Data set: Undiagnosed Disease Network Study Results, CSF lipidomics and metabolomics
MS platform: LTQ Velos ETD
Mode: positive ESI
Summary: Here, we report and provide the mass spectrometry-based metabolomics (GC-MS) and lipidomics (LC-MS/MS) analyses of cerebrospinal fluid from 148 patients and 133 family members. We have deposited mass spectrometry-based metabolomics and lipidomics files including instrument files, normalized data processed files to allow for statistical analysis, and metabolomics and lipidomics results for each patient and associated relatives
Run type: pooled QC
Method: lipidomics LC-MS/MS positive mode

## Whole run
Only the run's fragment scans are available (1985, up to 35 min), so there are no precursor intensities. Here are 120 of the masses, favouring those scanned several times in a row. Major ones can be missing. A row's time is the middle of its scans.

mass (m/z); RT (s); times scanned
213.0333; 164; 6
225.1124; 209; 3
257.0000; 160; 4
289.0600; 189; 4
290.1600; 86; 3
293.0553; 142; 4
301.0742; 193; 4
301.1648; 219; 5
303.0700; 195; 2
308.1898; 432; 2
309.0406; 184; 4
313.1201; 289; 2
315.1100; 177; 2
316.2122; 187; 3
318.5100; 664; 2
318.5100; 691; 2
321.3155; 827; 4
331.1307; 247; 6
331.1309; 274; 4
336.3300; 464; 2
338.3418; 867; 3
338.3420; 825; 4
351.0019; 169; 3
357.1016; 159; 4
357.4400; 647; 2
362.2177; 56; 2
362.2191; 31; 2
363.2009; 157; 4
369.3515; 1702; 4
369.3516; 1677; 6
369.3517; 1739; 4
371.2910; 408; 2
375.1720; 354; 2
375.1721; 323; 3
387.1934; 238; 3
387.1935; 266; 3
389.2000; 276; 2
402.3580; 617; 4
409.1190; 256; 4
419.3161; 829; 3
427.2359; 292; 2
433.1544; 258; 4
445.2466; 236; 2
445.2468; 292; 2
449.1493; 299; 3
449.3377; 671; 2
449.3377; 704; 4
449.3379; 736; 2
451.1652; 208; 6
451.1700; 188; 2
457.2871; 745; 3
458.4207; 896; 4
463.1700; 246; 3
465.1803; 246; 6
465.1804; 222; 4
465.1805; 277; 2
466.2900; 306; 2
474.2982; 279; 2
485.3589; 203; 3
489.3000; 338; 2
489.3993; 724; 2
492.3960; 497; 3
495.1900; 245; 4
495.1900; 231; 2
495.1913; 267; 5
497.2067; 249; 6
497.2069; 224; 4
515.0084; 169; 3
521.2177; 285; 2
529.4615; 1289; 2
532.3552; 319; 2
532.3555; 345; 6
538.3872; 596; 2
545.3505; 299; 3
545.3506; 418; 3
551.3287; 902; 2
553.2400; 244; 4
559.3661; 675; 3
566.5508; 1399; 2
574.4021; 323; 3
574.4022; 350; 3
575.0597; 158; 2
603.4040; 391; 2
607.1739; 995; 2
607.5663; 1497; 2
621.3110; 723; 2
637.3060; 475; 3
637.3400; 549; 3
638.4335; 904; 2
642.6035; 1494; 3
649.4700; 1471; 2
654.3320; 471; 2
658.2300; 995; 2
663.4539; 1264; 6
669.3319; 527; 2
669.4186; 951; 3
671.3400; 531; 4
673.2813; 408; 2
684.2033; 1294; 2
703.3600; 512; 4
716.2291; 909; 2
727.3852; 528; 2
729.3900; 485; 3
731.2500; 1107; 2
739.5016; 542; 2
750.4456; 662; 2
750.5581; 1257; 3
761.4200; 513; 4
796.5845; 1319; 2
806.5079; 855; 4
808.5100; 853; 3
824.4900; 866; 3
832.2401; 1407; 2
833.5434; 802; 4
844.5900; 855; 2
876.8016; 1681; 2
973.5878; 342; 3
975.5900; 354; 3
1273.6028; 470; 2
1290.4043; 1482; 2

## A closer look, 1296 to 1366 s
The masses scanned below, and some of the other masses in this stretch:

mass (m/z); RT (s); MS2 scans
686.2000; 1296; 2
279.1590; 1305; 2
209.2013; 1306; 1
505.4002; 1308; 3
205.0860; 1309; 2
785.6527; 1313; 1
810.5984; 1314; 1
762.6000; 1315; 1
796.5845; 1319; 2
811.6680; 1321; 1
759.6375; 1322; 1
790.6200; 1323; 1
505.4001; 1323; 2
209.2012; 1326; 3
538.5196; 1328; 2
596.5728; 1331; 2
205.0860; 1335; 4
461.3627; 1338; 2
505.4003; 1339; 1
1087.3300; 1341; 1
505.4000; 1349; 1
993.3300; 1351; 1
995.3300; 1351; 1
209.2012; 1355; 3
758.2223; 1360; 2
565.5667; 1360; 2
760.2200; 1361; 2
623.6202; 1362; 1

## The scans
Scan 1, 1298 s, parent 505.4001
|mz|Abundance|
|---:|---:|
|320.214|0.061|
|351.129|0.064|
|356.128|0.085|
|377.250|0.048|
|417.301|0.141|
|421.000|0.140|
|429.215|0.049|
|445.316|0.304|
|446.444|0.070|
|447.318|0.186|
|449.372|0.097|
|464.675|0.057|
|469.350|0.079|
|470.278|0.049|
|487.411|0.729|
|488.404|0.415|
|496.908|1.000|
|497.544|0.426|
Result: Best ion formula, uncertain: C30H53N2O4+. This scan alone may not settle the call.

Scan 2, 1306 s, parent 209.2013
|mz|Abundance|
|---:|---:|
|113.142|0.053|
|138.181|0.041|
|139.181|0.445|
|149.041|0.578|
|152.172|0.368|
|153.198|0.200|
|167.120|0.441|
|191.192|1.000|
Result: Ion formula C13H25N2+; adduct and structure open. This scan alone may not settle the call.

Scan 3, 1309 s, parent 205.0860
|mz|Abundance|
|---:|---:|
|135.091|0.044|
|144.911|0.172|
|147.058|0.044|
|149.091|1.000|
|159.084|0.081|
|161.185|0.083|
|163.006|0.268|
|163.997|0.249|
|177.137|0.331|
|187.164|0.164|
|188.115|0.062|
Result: Best ion formula, uncertain: C12H13O3+. This scan alone may not settle the call. Much of the strong signal is not assigned to this ion.

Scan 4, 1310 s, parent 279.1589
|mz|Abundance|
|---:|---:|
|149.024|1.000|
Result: C16H23O4+; most likely C16H22O4 as [M+H]+. No structure assigned. (p = 0.81).
Peak assignments:
  149.024 C8H5O3+

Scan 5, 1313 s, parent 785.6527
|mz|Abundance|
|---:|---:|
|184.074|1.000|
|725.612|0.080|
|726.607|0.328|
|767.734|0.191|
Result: Lipid: SM 40:2;O2 (C45H89N2O6P, [M+H]+).
Peak assignments:
  184.074 C5H15NO4P+

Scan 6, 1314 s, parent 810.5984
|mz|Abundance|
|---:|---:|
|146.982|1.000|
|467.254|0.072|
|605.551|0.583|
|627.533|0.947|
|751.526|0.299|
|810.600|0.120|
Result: Ion formula C44H86NNaO8P+; adduct and structure open. This scan alone may not settle the call. (p = 0.92).
Peak assignments:
  146.982 C2H5NaO4P+
  467.254 C23H41NaO6P+
  751.526 C41H77NaO8P+ (C3H9N lost)
  810.600 C44H86NNaO8P+ (precursor)

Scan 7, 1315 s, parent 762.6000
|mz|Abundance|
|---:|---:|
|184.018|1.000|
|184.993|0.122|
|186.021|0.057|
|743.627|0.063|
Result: Best ion formula, uncertain: C42H85NO8P+. Much of the strong signal is not assigned to this ion.

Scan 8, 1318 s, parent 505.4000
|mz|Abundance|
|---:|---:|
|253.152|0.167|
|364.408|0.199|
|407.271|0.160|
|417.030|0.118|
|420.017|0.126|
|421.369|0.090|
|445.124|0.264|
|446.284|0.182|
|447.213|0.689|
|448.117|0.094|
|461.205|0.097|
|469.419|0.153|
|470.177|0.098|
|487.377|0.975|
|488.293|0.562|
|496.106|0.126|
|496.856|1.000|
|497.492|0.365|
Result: Best ion formula, uncertain: C30H53N2O4+. This scan alone may not settle the call.

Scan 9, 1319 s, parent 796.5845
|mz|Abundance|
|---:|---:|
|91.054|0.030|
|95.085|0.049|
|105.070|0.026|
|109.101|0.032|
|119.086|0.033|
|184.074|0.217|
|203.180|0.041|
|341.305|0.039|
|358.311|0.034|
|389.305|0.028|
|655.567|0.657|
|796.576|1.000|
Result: Neutral losses: C2H8NO4P to 655.567. By mass alone: 119.086 C9H11+, 95.085 C7H11+.

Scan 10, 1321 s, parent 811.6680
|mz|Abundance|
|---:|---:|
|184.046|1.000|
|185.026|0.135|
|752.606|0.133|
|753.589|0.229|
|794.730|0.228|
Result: Best ion formula, uncertain: C47H92N2O6P+. This scan alone may not settle the call.

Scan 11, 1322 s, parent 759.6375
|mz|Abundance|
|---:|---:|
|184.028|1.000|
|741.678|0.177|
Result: Best ion formula, uncertain: C43H88N2O6P+. This scan alone may not settle the call.

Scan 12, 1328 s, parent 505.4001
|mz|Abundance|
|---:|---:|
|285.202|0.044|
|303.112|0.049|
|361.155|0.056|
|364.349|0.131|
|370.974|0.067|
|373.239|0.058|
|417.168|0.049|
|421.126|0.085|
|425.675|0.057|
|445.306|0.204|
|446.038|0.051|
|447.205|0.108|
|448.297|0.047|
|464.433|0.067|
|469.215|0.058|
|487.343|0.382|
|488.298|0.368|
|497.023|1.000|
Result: Best ion formula, uncertain: C30H53N2O4+. This scan alone may not settle the call.

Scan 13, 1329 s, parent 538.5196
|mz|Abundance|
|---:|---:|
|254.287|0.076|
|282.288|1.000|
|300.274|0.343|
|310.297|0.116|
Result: Best ion formula, uncertain: C34H68NO3+. Much of the strong signal is not assigned to this ion.

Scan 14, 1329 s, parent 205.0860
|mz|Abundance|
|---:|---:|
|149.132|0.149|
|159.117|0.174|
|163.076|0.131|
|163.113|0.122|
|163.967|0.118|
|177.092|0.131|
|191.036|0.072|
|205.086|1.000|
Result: Best ion formula, uncertain: C12H13O3+.

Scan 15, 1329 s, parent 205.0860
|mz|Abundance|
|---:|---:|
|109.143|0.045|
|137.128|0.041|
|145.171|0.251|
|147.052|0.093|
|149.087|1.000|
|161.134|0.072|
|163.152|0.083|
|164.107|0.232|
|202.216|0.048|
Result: Best ion formula, uncertain: C12H13O3+. This scan alone may not settle the call. Much of the strong signal is not assigned to this ion.

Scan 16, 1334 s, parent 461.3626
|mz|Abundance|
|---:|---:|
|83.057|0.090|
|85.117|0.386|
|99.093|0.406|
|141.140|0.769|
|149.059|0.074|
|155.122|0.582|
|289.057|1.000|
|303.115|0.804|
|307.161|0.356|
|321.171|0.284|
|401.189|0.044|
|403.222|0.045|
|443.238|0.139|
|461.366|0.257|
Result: Ion formula C29H49O4+; adduct and structure open. This scan alone may not settle the call. Much of the strong signal is not assigned to this ion.

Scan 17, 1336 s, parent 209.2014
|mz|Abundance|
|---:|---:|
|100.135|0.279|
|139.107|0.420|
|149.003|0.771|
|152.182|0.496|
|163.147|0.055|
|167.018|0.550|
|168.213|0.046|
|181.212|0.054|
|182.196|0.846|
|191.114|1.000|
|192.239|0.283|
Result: Ion formula C13H25N2+; adduct and structure open. This scan alone may not settle the call. Much of the strong signal is not assigned to this ion.

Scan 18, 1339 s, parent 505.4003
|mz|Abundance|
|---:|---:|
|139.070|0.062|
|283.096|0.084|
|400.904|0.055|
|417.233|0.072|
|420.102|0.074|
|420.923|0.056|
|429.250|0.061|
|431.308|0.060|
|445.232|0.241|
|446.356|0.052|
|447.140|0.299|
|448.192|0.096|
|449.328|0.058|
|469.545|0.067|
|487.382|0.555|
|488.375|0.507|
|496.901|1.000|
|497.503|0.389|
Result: Best ion formula, uncertain: C30H53N2O4+.

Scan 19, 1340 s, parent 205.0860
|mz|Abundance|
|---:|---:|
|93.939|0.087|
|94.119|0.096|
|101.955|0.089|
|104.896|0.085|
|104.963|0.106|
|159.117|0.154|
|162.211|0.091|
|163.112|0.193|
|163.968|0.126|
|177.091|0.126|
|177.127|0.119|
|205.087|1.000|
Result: Best ion formula, uncertain: C12H13O3+. This scan alone may not settle the call.

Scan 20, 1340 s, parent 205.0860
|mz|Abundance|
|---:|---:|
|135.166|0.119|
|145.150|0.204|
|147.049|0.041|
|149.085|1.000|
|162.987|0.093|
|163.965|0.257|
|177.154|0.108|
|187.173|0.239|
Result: Ion formula C12H13O3+; adduct and structure open. This scan alone may not settle the call. Much of the strong signal is not assigned to this ion.

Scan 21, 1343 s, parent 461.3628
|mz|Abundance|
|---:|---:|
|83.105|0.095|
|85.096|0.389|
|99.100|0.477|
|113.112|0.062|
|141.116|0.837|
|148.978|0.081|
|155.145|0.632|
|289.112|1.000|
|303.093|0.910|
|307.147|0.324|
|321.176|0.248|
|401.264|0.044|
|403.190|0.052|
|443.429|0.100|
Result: Best ion formula, uncertain: C29H49O4+. This scan alone may not settle the call. Much of the strong signal is not assigned to this ion.

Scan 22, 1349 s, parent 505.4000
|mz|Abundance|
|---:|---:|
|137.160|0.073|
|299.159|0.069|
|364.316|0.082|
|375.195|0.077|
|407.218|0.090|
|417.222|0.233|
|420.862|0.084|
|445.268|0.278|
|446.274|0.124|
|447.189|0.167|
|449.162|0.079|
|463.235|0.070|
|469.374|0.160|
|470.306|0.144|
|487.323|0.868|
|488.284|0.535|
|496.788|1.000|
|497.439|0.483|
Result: Best ion formula, uncertain: C30H53N2O4+. This scan alone may not settle the call. Much of the strong signal is not assigned to this ion.

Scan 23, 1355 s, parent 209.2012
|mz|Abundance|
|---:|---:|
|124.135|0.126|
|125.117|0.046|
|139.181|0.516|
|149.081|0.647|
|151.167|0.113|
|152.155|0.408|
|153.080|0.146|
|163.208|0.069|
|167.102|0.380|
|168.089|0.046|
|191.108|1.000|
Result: Ion formula C13H25N2+; adduct and structure open. This scan alone may not settle the call.

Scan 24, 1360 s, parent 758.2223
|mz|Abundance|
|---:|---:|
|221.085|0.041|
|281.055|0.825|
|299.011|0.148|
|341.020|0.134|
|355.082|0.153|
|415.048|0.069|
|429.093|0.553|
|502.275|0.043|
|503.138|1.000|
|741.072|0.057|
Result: Reads as siloxane background ion. This scan alone may not settle the call. (p = 0.93)

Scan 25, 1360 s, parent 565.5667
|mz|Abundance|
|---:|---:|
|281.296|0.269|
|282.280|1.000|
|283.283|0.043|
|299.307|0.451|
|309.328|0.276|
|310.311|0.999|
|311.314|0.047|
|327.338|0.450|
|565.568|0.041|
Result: [M+H]+ of C36H72N2O2; probably N-[2-(hexadecanoylamino)ethyl]octadecanamide, CCCCCCCCCCCCCCCCCC(=O)NCCNC(=O)CCCCCCCCCCCCCCC or a near isomer. (p = 0.73). Class: Fatty Acyls.
Peak assignments:
  281.296 C18H37N2+
  282.280 C18H36NO+
  299.307 C18H39N2O+
  309.328 C20H41N2+
  310.311 C20H40NO+
  327.338 C20H43N2O+
  565.568 C36H73N2O2+ (precursor)

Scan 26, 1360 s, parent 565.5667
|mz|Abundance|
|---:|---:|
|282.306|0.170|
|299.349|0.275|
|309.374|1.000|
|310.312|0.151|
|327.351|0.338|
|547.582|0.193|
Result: Ion formula C36H73N2O2+; adduct and structure open. This scan alone may not settle the call. Much of the strong signal is not assigned to this ion.

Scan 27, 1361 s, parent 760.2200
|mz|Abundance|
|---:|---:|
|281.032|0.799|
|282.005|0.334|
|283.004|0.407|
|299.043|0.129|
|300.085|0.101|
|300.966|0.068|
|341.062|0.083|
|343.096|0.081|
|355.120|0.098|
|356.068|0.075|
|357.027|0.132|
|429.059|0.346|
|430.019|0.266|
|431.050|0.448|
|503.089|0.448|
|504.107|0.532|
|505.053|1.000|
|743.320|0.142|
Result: Reads as siloxane background ion. This scan alone may not settle the call. (p = 0.93)

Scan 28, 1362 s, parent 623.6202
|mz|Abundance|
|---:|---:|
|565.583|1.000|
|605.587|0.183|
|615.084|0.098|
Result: Reads as inorganic or metal-containing ion. This scan alone may not settle the call. (p = 0.78)

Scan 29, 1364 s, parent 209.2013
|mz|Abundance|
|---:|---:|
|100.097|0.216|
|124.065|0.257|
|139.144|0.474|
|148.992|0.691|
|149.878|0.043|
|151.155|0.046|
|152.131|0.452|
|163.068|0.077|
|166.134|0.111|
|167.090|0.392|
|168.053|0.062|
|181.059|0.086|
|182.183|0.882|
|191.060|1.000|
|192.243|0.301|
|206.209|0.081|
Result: Ion formula C13H25N2+; adduct and structure open. This scan alone may not settle the call.

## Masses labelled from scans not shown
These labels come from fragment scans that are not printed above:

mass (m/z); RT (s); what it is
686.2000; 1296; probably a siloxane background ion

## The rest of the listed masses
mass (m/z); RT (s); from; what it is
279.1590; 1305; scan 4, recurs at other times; probably C16H22O4 [M+H]+ (perhaps background, or a peak's tail)
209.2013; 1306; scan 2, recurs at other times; probably C13H25N2+ (perhaps background, or a peak's tail)
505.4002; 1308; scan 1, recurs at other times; tentatively C30H53N2O4+ (perhaps background, or a peak's tail)
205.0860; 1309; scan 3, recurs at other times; tentatively C12H13O3+ (the spectrum may be mixed) (perhaps background, or a peak's tail)
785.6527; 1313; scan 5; SM 40:2;O2, C45H89N2O6P [M+H]+
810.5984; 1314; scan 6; probably C44H86NNaO8P+
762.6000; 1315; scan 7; tentatively C42H85NO8P+ (the spectrum may be mixed)
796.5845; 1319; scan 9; not assigned
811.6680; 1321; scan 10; tentatively C47H92N2O6P+
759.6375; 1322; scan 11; tentatively C43H88N2O6P+
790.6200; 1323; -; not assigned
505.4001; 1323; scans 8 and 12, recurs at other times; tentatively C30H53N2O4+ (perhaps background, or a peak's tail)
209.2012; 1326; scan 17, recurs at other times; probably C13H25N2+ (the spectrum may be mixed) (perhaps background, or a peak's tail)
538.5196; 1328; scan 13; tentatively C34H68NO3+ (the spectrum may be mixed)
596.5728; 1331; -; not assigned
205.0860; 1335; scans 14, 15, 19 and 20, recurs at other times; tentatively C12H13O3+ (perhaps background, or a peak's tail)
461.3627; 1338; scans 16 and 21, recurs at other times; probably C29H49O4+ (the spectrum may be mixed) (perhaps background, or a peak's tail)
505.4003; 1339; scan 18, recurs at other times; tentatively C30H53N2O4+ (perhaps background, or a peak's tail)
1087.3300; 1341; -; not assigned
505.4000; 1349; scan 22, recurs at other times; tentatively C30H53N2O4+ (the spectrum may be mixed) (perhaps background, or a peak's tail)
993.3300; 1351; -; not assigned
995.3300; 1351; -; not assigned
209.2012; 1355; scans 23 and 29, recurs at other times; probably C13H25N2+ (perhaps background, or a peak's tail)
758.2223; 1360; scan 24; probably a siloxane background ion
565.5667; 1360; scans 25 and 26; likely N-[2-(hexadecanoylamino)ethyl]octadecanamide or an isomer, C36H72N2O2 [M+H]+, usually a lab contaminant
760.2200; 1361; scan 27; probably a siloxane background ion
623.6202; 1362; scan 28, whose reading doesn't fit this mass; not assigned